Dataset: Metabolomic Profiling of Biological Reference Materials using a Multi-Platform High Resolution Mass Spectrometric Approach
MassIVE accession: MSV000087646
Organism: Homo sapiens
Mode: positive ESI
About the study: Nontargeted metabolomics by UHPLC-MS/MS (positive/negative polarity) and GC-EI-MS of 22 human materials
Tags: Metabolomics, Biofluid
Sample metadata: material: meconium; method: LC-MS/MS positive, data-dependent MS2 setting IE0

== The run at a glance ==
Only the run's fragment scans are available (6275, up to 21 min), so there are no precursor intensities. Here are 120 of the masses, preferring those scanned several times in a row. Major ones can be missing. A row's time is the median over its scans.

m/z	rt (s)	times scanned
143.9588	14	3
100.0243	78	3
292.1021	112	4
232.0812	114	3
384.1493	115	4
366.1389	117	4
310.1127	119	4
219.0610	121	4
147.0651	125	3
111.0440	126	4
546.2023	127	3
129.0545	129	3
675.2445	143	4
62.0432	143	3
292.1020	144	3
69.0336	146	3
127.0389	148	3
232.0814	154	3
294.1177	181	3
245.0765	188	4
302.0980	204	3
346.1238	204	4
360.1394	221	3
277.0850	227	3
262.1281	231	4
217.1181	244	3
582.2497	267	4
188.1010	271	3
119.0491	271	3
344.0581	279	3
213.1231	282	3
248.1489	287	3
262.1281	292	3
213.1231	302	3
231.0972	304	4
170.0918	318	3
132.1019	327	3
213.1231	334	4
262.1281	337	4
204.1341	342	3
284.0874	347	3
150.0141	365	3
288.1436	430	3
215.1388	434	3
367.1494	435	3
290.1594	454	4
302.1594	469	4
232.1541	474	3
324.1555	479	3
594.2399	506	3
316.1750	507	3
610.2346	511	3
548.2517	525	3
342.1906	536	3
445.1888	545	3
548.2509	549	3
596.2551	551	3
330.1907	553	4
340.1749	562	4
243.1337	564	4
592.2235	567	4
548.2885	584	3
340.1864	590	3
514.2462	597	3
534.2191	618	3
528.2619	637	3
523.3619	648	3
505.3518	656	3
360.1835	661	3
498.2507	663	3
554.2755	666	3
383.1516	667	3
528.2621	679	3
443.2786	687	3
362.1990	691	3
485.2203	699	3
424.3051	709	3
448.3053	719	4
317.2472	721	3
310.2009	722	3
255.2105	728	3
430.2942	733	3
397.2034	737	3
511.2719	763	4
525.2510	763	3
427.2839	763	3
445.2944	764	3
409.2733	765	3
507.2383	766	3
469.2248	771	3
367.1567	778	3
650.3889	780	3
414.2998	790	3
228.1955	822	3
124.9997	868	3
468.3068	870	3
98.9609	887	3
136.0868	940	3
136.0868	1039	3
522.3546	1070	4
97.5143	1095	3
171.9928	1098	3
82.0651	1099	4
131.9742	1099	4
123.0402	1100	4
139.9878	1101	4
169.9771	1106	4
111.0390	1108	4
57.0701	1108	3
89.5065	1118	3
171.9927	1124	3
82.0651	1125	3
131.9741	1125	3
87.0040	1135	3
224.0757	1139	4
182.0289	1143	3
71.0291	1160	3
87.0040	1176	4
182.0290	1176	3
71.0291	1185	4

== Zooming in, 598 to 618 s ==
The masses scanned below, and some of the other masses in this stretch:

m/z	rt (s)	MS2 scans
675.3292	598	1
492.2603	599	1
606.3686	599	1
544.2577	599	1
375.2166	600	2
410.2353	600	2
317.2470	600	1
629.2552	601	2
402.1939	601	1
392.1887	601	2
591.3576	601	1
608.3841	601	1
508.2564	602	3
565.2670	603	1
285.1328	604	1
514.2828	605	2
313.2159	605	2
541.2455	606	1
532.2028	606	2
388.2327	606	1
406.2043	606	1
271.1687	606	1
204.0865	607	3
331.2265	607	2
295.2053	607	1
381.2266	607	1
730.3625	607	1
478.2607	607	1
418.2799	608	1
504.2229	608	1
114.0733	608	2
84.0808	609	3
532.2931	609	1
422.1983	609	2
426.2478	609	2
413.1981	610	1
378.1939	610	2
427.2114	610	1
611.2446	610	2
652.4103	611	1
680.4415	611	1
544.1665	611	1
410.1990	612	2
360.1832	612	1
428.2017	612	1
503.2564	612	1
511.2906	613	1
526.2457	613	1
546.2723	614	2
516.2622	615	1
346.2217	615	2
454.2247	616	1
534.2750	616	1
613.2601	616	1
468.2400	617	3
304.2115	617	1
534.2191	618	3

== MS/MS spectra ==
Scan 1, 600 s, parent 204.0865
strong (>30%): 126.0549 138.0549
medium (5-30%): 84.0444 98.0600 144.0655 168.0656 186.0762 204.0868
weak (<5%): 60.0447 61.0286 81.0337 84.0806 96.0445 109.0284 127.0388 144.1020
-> Composition C8H14NO5+; not identified further. Estimated probability 1.00. Likely class: Organooxygen compounds.
Fragment ions: 204.0868 C8H14NO5+ precursor; 186.0762 C8H12NO4+ (H2O lost); 168.0656 C8H10NO3+ (2 H2O lost); 144.0655 C6H10NO3+ (C2H4O2 lost); 138.0549 C7H8NO2+; 126.0549 C6H8NO2+ (C2H6O3 lost); 98.0600 C5H8NO+; 96.0445 C5H6NO+; 84.0806 C5H10N+; 84.0444 C4H6NO+

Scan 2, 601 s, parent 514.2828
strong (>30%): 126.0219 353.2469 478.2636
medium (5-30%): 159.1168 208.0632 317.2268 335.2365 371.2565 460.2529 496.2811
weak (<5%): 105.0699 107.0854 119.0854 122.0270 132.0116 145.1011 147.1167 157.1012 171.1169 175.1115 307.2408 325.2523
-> C26H44NO7S+; most likely C26H43NO7S as [M+H]+. No structure assigned. Estimated probability 0.92. Likely class: Steroids and steroid derivatives.
Fragment ions: 478.2636 C26H40NO5S+ (2 H2O lost); 460.2529 C26H38NO4S+ (3 H2O lost); 371.2565 C24H35O3+; 353.2469 C24H33O2+; 335.2365 C24H31O+; 317.2268 C24H29+; 208.0632 C7H14NO4S+; 159.1168 C12H15+; 157.1012 C12H13+; 145.1011 C11H13+; 126.0219 C2H8NO3S+; 122.0270 C3H8NO2S+
Structure candidates for C26H43NO7S [M+H]+, most likely first: 7-oxo-taurodeoxycholate, CC(CCC(=O)NCCS(=O)(=O)O)C1CCC2C3C(=O)CC4CC(O)CCC4(C)C3CC(O)C12C (7%); CC(CCC(=O)NCCS(=O)(=O)O)C1CCC2C3C(=O)C(O)C4CC(O)CCC4(C)C3CCC12C (in silico) (6%); not listed (87%)

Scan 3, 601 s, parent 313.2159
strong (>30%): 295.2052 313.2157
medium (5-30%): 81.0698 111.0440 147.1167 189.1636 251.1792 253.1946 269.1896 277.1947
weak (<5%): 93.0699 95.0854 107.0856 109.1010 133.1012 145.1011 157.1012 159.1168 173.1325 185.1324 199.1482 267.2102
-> Composition C21H29O2+; not identified further. May be an in-source fragment. Estimated probability 1.00.
Fragment ions: 313.2157 C21H29O2+ precursor; 295.2052 C21H27O+ (H2O lost); 277.1947 C21H25+ (2 H2O lost); 269.1896 C19H25O+ (C2H4O lost); 267.2102 C20H27+ (CH2O2 lost); 253.1946 C19H25+ (C2H4O2 lost); 251.1792 C19H23+ (C2H6O2 lost); 199.1482 C15H19+; 189.1636 C14H21+; 185.1324 C14H17+; 173.1325 C13H17+; 159.1168 C12H15+; 157.1012 C12H13+; 147.1167 C11H15+; 145.1011 C11H13+; 133.1012 C10H13+; 111.0440 C6H7O2+; 109.1010 C8H13+; 107.0856 C8H11+; 95.0854 C7H11+; 93.0699 C7H9+; 81.0698 C6H9+

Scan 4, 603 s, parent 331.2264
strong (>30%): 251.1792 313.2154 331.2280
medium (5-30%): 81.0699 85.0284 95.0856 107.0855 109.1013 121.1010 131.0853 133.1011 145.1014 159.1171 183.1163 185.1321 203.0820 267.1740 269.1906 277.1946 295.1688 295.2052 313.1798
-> Composition C21H31O3+; not identified further. Estimated probability 1.00.
Fragment ions: 331.2280 C21H31O3+ precursor; 313.2154 C21H29O2+ (H2O lost); 295.2052 C21H27O+ (2 H2O lost); 277.1946 C21H25+ (3 H2O lost); 269.1906 C19H25O+ (C2H6O2 lost); 267.1740 C19H23O+; 251.1792 C19H23+; 185.1321 C14H17+; 183.1163 C14H15+; 159.1171 C12H15+; 145.1014 C11H13+; 133.1011 C10H13+; 131.0853 C10H11+; 121.1010 C9H13+; 109.1013 C8H13+; 107.0855 C8H11+; 95.0856 C7H11+; 85.0284 C4H5O2+; 81.0699 C6H9+

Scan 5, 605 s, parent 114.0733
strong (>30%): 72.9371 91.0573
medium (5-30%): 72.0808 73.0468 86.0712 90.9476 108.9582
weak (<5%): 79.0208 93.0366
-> No annotation.

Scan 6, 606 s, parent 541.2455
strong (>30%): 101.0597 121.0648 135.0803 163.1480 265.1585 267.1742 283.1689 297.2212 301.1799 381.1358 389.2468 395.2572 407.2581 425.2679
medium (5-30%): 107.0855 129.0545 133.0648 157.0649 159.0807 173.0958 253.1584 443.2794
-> Fragments with one fitting formula: 163.1480 C12H19+, 135.0803 C9H11O+, 129.0545 C6H9O3+, 121.0648 C8H9O+, 107.0855 C8H11+, 101.0597 C5H9O2+.

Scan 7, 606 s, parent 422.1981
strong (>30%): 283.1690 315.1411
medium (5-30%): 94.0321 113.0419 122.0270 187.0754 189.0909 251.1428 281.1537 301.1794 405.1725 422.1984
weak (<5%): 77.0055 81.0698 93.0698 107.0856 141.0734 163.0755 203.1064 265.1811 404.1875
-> Candidate ion formulas, none certain: C22H32NO5S+ 0.60. Under C22H32NO5S+: assigned ions: 405.1725 C22H29O5S+, 404.1875 C22H30NO4S+, 315.1411 C19H23O2S+, 301.1794 C19H25O3+, 283.1690 C19H23O2+, 281.1537 C19H21O2+, 251.1428 C18H19O+, 189.0909 C12H13O2+, 187.0754 C12H11O2+, 141.0734 C8H13S+, 122.0270 C3H8NO2S+, 113.0419 C6H9S+, 94.0321 C2H8NOS+, 81.0698 C6H9+.

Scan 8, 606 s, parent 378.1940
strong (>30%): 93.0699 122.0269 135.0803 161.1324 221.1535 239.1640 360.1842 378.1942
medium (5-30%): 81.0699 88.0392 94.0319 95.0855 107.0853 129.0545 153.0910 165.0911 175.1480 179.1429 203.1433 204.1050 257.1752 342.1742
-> Composition C17H32NO6S+; not identified further. Estimated probability 0.98.
Fragment ions: 378.1942 C17H32NO6S+ precursor; 360.1842 C17H30NO5S+ (H2O lost); 342.1742 C17H28NO4S+ (2 H2O lost); 257.1752 C14H25O4+; 239.1640 C14H23O3+; 221.1535 C14H21O2+; 204.1050 C9H18NO2S+; 203.1433 C14H19O+; 179.1429 C12H19O+; 175.1480 C13H19+; 165.0911 C10H13O2+; 161.1324 C12H17+; 153.0910 C9H13O2+; 135.0803 C9H11O+; 129.0545 C6H9O3+; 122.0269 C3H8NO2S+; 107.0853 C8H11+; 95.0855 C7H11+; 94.0319 C2H8NOS+; 93.0699 C7H9+; 88.0392 C3H6NO2+; 81.0699 C6H9+

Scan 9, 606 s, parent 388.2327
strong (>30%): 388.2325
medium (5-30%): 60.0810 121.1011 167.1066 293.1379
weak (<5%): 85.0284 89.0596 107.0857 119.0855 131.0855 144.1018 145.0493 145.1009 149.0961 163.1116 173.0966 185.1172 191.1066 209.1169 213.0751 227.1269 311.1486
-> A weak lead: CAR 12:2;O3, C19H33NO7, [M+H]+. Estimated probability 0.56.
Fragment ions: 388.2325 C19H34NO7+ precursor; 311.1486 C16H23O6+; 293.1379 C16H21O5+; 227.1269 C12H19O4+; 213.0751 C10H13O5+; 209.1169 C12H17O3+; 191.1066 C12H15O2+; 185.1172 C10H17O3+; 173.0966 C12H13O+; 167.1066 C10H15O2+; 163.1116 C11H15O+; 149.0961 C10H13O+; 145.1009 C11H13+; 145.0493 C6H9O4+; 144.1018 C7H14NO2+; 131.0855 C10H11+; 121.1011 C9H13+; 107.0857 C8H11+; 89.0596 C4H9O2+; 85.0284 C4H5O2+; 60.0810 C3H10N+

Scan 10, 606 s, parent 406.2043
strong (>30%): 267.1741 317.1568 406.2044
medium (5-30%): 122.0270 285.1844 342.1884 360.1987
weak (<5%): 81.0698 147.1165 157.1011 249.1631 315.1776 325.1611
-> C22H32NO4S+; most likely C22H31NO4S as [M+H]+. No structure assigned. Estimated probability 0.92. Likely class: Steroids and steroid derivatives.
Fragment ions: 406.2044 C22H32NO4S+ precursor; 360.1987 C21H30NO2S+ (CH2O2 lost); 342.1884 C21H28NOS+ (CH2O2 + H2O lost); 325.1611 C21H25OS+; 317.1568 C19H25O2S+ (C3H7NO2 lost); 285.1844 C19H25O2+; 267.1741 C19H23O+; 122.0270 C3H8NO2S+
Structure candidates for C22H31NO4S [M+H]+, most likely first: CC12CCC3C(C(SCC(N)C(=O)O)CC4=CC(=O)CCC43C)C1CCC2=O (12%); CC12CCC3C(CCC4=CC(=O)CC(SCC(N)C(=O)O)C43C)C1CCC2=O (in silico) (8%); CC12CCC3C(CCC4=C(SCC(N)C(=O)O)C(=O)CCC43C)C1CCC2=O (in silico) (5%); not listed (75%)

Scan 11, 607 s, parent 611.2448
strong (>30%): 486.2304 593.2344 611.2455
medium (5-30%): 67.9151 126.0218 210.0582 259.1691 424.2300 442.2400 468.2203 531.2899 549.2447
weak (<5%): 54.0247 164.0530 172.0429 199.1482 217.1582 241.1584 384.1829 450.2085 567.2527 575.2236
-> Tentative composition C29H43N2O8S2+. Estimated probability 0.78.
Fragment ions: 611.2455 C29H43N2O8S2+ precursor; 593.2344 C29H41N2O7S2+ (H2O lost); 575.2236 C29H39N2O6S2+ (2 H2O lost); 549.2447 C28H41N2O5S2+ (CH2O3 lost); 531.2899 C29H43N2O5S+ (SO3 lost); 486.2304 C27H36NO5S+; 468.2203 C27H34NO4S+; 450.2085 C27H32NO3S+; 442.2400 C26H36NO3S+; 424.2300 C26H34NO2S+; 259.1691 C17H23O2+; 241.1584 C17H21O+; 217.1582 C15H21O+; 210.0582 C10H12NO2S+; 199.1482 C15H19+; 172.0429 C7H10NO2S+; 164.0530 C9H10NS+; 126.0218 C2H8NO3S+

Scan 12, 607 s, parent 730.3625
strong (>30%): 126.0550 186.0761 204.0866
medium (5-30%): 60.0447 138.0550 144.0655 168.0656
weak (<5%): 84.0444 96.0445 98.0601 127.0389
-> Tentative composition C35H56NO15+. Estimated probability 0.81.
Fragment ions: 204.0866 C8H14NO5+; 186.0761 C8H12NO4+; 168.0656 C8H10NO3+; 144.0655 C6H10NO3+; 138.0550 C7H8NO2+; 126.0550 C6H8NO2+; 84.0444 C4H6NO+; 60.0447 C2H6NO+

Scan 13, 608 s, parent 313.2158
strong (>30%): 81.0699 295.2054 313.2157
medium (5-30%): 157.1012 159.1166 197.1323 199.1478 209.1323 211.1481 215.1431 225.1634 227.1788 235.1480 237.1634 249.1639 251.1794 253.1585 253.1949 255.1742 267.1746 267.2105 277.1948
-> Composition C21H29O2+; not identified further. A better scan would help confirm this. Estimated probability 0.98.
Fragment ions: 313.2157 C21H29O2+ precursor; 295.2054 C21H27O+ (H2O lost); 277.1948 C21H25+ (2 H2O lost); 267.2105 C20H27+ (CH2O2 lost); 267.1746 C19H23O+ (C2H6O lost); 255.1742 C18H23O+ (C3H6O lost); 253.1949 C19H25+ (C2H4O2 lost); 253.1585 C18H21O+ (C3H8O lost); 251.1794 C19H23+ (C2H6O2 lost); 249.1639 C19H21+; 237.1634 C18H21+ (C3H8O2 lost); 235.1480 C18H19+; 227.1788 C17H23+ (C4H6O2 lost); 225.1634 C17H21+ (C4H8O2 lost); 215.1431 C15H19O+ (C6H10O lost); 211.1481 C16H19+; 209.1323 C16H17+; 199.1478 C15H19+; 197.1323 C15H17+; 159.1166 C12H15+; 157.1012 C12H13+; 81.0699 C6H9+

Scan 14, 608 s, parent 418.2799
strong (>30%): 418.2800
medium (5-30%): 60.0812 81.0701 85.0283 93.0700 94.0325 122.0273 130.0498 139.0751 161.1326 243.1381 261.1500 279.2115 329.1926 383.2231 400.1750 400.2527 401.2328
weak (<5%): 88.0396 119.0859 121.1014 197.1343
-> Fragments with one fitting formula: 161.1326 C12H17+, 130.0498 C5H8NO3+, 121.1014 C9H13+, 119.0859 C9H11+, 93.0700 C7H9+, 88.0396 C3H6NO2+, 85.0283 C4H5O2+, 81.0701 C6H9+, 60.0812 C3H10N+. Commonly read as 85.0283 (the acylcarnitine marker), though other structures fit.

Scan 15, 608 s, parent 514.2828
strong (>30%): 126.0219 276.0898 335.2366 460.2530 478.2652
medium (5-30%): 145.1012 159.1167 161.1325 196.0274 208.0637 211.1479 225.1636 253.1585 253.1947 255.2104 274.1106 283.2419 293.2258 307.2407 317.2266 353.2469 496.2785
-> C26H44NO7S+; most likely C26H43NO7S as [M+H]+. No structure assigned. Estimated probability 0.88. Likely class: Steroids and steroid derivatives.
Fragment ions: 460.2530 C26H38NO4S+ (3 H2O lost); 353.2469 C24H33O2+; 335.2366 C24H31O+; 317.2266 C24H29+; 307.2407 C23H31+; 283.2419 C21H31+; 276.0898 C11H18NO5S+; 274.1106 C12H20NO4S+; 255.2104 C19H27+; 253.1947 C19H25+; 253.1585 C18H21O+; 225.1636 C17H21+; 211.1479 C16H19+; 208.0637 C7H14NO4S+; 196.0274 C5H10NO5S+; 161.1325 C12H17+; 159.1167 C12H15+; 145.1012 C11H13+; 126.0219 C2H8NO3S+
Structure candidates for C26H43NO7S [M+H]+, most likely first: 7-oxo-taurodeoxycholate, CC(CCC(=O)NCCS(=O)(=O)O)C1CCC2C3C(=O)CC4CC(O)CCC4(C)C3CC(O)C12C (7%); CC(CCC(=O)NCCS(=O)(=O)O)C1CCC2C3C(=O)C(O)C4CC(O)CCC4(C)C3CCC12C (in silico) (6%); not listed (87%)

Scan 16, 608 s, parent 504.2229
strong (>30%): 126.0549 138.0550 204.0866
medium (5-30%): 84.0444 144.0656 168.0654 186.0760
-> Tentative composition C26H34NO9+. Estimated probability 0.68. Likely class: Organooxygen compounds.
Fragment ions: 204.0866 C8H14NO5+; 186.0760 C8H12NO4+; 168.0654 C8H10NO3+; 144.0656 C6H10NO3+; 138.0550 C7H8NO2+; 126.0549 C6H8NO2+; 84.0444 C4H6NO+

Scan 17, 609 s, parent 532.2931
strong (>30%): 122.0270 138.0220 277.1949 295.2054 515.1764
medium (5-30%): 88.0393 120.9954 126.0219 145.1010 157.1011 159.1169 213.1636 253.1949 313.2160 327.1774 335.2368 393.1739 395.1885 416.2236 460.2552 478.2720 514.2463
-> C26H46NO8S+; most likely C26H45NO8S as [M+H]+. No structure assigned. Estimated probability 0.85. Likely class: Steroids and steroid derivatives. A better scan would help confirm this.
Fragment ions: 416.2236 C24H34NO3S+; 335.2368 C24H31O+; 277.1949 C21H25+; 253.1949 C19H25+; 213.1636 C16H21+; 159.1169 C12H15+; 157.1011 C12H13+; 145.1010 C11H13+; 138.0220 C3H8NO3S+; 126.0219 C2H8NO3S+; 122.0270 C3H8NO2S+; 120.9954 C3H5O3S+; 88.0393 C3H6NO2+
Structure candidates for C26H45NO8S [M+H]+, most likely first: CC(CCC(=O)NCCS(=O)(=O)O)C1CCC2C3C(O)CC4C(O)C(O)CCC4(C)C3CC(O)C12C (7%); CC(CCC(=O)NCCS(=O)(=O)O)C1CCC2(O)C3C(O)CC4CC(O)CC(O)C4(C)C3CCC12C (4%); not listed (89%)

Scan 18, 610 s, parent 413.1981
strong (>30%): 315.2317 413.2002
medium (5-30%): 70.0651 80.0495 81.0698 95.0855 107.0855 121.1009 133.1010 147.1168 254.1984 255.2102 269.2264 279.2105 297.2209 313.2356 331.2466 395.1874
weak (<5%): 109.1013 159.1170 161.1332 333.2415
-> Tentative composition C21H33O6S+. Estimated probability 0.55.
Fragment ions: 413.2002 C21H33O6S+ precursor; 395.1874 C21H31O5S+ (H2O lost); 333.2415 C21H33O3+ (SO3 lost); 315.2317 C21H31O2+ (H2O4S lost); 269.2264 C20H29+; 255.2102 C19H27+; 161.1332 C12H17+; 159.1170 C12H15+; 147.1168 C11H15+; 133.1010 C10H13+; 121.1009 C9H13+; 109.1013 C8H13+; 107.0855 C8H11+; 95.0855 C7H11+; 81.0698 C6H9+

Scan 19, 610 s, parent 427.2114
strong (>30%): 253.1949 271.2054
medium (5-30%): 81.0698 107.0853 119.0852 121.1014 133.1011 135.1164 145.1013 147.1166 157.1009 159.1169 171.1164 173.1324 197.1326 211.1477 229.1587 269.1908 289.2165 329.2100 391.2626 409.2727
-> Tentative composition C25H31O6+. Estimated probability 0.55.
Fragment ions: 329.2100 C21H29O3+ (C4H2O3 lost); 271.2054 C19H27O+; 269.1908 C19H25O+; 253.1949 C19H25+; 229.1587 C16H21O+; 211.1477 C16H19+; 197.1326 C15H17+; 173.1324 C13H17+; 171.1164 C13H15+; 159.1169 C12H15+; 157.1009 C12H13+; 147.1166 C11H15+; 145.1013 C11H13+; 135.1164 C10H15+; 133.1011 C10H13+; 121.1014 C9H13+; 119.0852 C9H11+; 107.0853 C8H11+; 81.0698 C6H9+

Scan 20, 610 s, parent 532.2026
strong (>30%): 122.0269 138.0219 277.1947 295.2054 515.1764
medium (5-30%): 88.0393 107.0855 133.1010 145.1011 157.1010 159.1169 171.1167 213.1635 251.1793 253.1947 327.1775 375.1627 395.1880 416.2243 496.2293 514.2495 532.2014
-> Mass differences fit NH3 to 515.1764. Fragments with one fitting formula: 171.1167 C13H15+, 159.1169 C12H15+, 157.1010 C12H13+, 145.1011 C11H13+, 133.1010 C10H13+, 107.0855 C8H11+, 88.0393 C3H6NO2+. Candidate ion formulas, none certain: C24H38NO8S2+ 0.29.

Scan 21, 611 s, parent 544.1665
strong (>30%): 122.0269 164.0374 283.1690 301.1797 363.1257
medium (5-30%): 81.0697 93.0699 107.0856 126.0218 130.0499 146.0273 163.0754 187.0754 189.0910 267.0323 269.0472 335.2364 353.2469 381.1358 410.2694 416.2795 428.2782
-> Fragments with one fitting formula: 130.0499 C5H8NO3+, 107.0856 C8H11+, 93.0699 C7H9+, 81.0697 C6H9+.

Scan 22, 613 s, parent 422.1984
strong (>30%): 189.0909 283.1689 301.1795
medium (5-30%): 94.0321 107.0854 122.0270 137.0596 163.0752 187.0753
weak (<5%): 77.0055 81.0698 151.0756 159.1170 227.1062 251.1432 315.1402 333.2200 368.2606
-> Candidate ion formulas, none certain: C22H32NO5S+ 0.70. Under C22H32NO5S+: fragments: 301.1795 C19H25O3+, 283.1689 C19H23O2+, 189.0909 C12H13O2+, 187.0753 C12H11O2+, 163.0752 C10H11O2+, 137.0596 C8H9O2+, 122.0270 C3H8NO2S+, 107.0854 C8H11+, 94.0321 C2H8NOS+, 77.0055 C2H5OS+.

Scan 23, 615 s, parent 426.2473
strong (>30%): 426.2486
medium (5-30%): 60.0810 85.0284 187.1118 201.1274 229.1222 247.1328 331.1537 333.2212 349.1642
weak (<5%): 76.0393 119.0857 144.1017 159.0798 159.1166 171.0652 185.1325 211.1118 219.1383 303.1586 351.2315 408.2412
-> C22H36NO7+; most likely C22H35NO7 as [M+H]+. No structure assigned. Estimated probability 0.85.
Fragment ions: 426.2486 C22H36NO7+ precursor; 349.1642 C19H25O6+; 331.1537 C19H23O5+; 247.1328 C15H19O3+; 229.1222 C15H17O2+; 219.1383 C14H19O2+; 211.1118 C15H15O+; 201.1274 C14H17O+; 187.1118 C13H15O+; 185.1325 C14H17+; 171.0652 C8H11O4+; 159.1166 C12H15+; 159.0798 C11H11O+; 144.1017 C7H14NO2+; 119.0857 C9H11+; 85.0284 C4H5O2+; 76.0393 C2H6NO2+; 60.0810 C3H10N+

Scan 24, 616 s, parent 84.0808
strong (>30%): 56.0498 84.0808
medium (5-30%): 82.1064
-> Composition C5H10N+; not identified further. A better scan would help confirm this. Estimated probability 0.98.
Fragment ions: 84.0808 C5H10N+ precursor; 56.0498 C3H6N+ (C2H4 lost)
Structure candidates for C5H9N [M+H]+, most likely first: Pentanenitrile, CCCCC#N (11%); 2-Methylbutyronitrile, CCC(C)C#N (4%); not listed (85%)

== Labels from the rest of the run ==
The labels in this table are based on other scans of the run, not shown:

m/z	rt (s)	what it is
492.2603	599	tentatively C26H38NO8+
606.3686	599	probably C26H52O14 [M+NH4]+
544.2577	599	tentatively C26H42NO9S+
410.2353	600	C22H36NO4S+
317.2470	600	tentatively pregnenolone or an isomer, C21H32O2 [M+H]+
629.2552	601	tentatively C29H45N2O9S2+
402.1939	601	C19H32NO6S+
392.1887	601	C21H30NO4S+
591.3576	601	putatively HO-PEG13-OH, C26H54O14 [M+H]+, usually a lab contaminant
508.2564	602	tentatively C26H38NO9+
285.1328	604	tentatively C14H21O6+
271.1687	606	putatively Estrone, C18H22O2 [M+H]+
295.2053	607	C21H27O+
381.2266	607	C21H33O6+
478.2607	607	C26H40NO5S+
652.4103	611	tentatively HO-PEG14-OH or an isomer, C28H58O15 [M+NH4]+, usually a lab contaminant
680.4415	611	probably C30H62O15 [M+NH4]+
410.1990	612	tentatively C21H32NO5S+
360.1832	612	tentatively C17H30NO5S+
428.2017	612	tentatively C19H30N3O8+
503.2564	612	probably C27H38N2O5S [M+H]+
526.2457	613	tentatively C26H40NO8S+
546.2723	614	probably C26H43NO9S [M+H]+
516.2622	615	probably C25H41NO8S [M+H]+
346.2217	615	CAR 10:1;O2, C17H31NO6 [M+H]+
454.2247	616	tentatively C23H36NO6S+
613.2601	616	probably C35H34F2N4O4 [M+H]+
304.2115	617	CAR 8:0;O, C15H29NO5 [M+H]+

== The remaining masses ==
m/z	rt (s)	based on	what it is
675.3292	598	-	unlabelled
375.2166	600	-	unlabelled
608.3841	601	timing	probably [M+NH4]+ of the molecule that gives 591.3576 (putatively HO-PEG13-OH), usually a lab contaminant
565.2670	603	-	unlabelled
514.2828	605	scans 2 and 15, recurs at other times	probably C26H43NO7S [M+H]+ (perhaps background, or a peak's tail)
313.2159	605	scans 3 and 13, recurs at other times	C21H29O2+ (perhaps background, or a peak's tail)
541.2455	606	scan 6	unlabelled
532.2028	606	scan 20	unlabelled
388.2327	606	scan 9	tentatively CAR 12:2;O3, C19H33NO7 [M+H]+
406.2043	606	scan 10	probably C22H31NO4S [M+H]+
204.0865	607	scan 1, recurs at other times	C8H14NO5+ (perhaps background, or a peak's tail)
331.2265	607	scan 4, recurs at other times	C21H31O3+ (perhaps background, or a peak's tail)
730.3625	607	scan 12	tentatively C35H56NO15+
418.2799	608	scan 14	unlabelled
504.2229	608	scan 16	tentatively C26H34NO9+
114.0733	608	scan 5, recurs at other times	unlabelled (perhaps background, or a peak's tail)
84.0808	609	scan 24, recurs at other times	probably C5H10N+ (perhaps background, or a peak's tail)
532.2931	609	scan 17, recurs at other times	probably C26H45NO8S [M+H]+ (perhaps background, or a peak's tail)
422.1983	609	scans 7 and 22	unlabelled
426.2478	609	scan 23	probably C22H35NO7 [M+H]+
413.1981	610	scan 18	tentatively C21H33O6S+
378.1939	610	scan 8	C17H32NO6S+
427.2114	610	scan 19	tentatively C25H31O6+
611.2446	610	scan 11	tentatively C29H43N2O8S2+
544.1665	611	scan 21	unlabelled
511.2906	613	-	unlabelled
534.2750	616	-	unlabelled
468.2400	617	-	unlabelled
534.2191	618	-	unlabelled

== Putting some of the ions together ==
- At 601 s, 2 masses probably come from one molecule, putatively HO-PEG13-OH (C26H54O14), usually a lab contaminant: 591.3576 [M+H]+ and 608.3841 [M+NH4]+.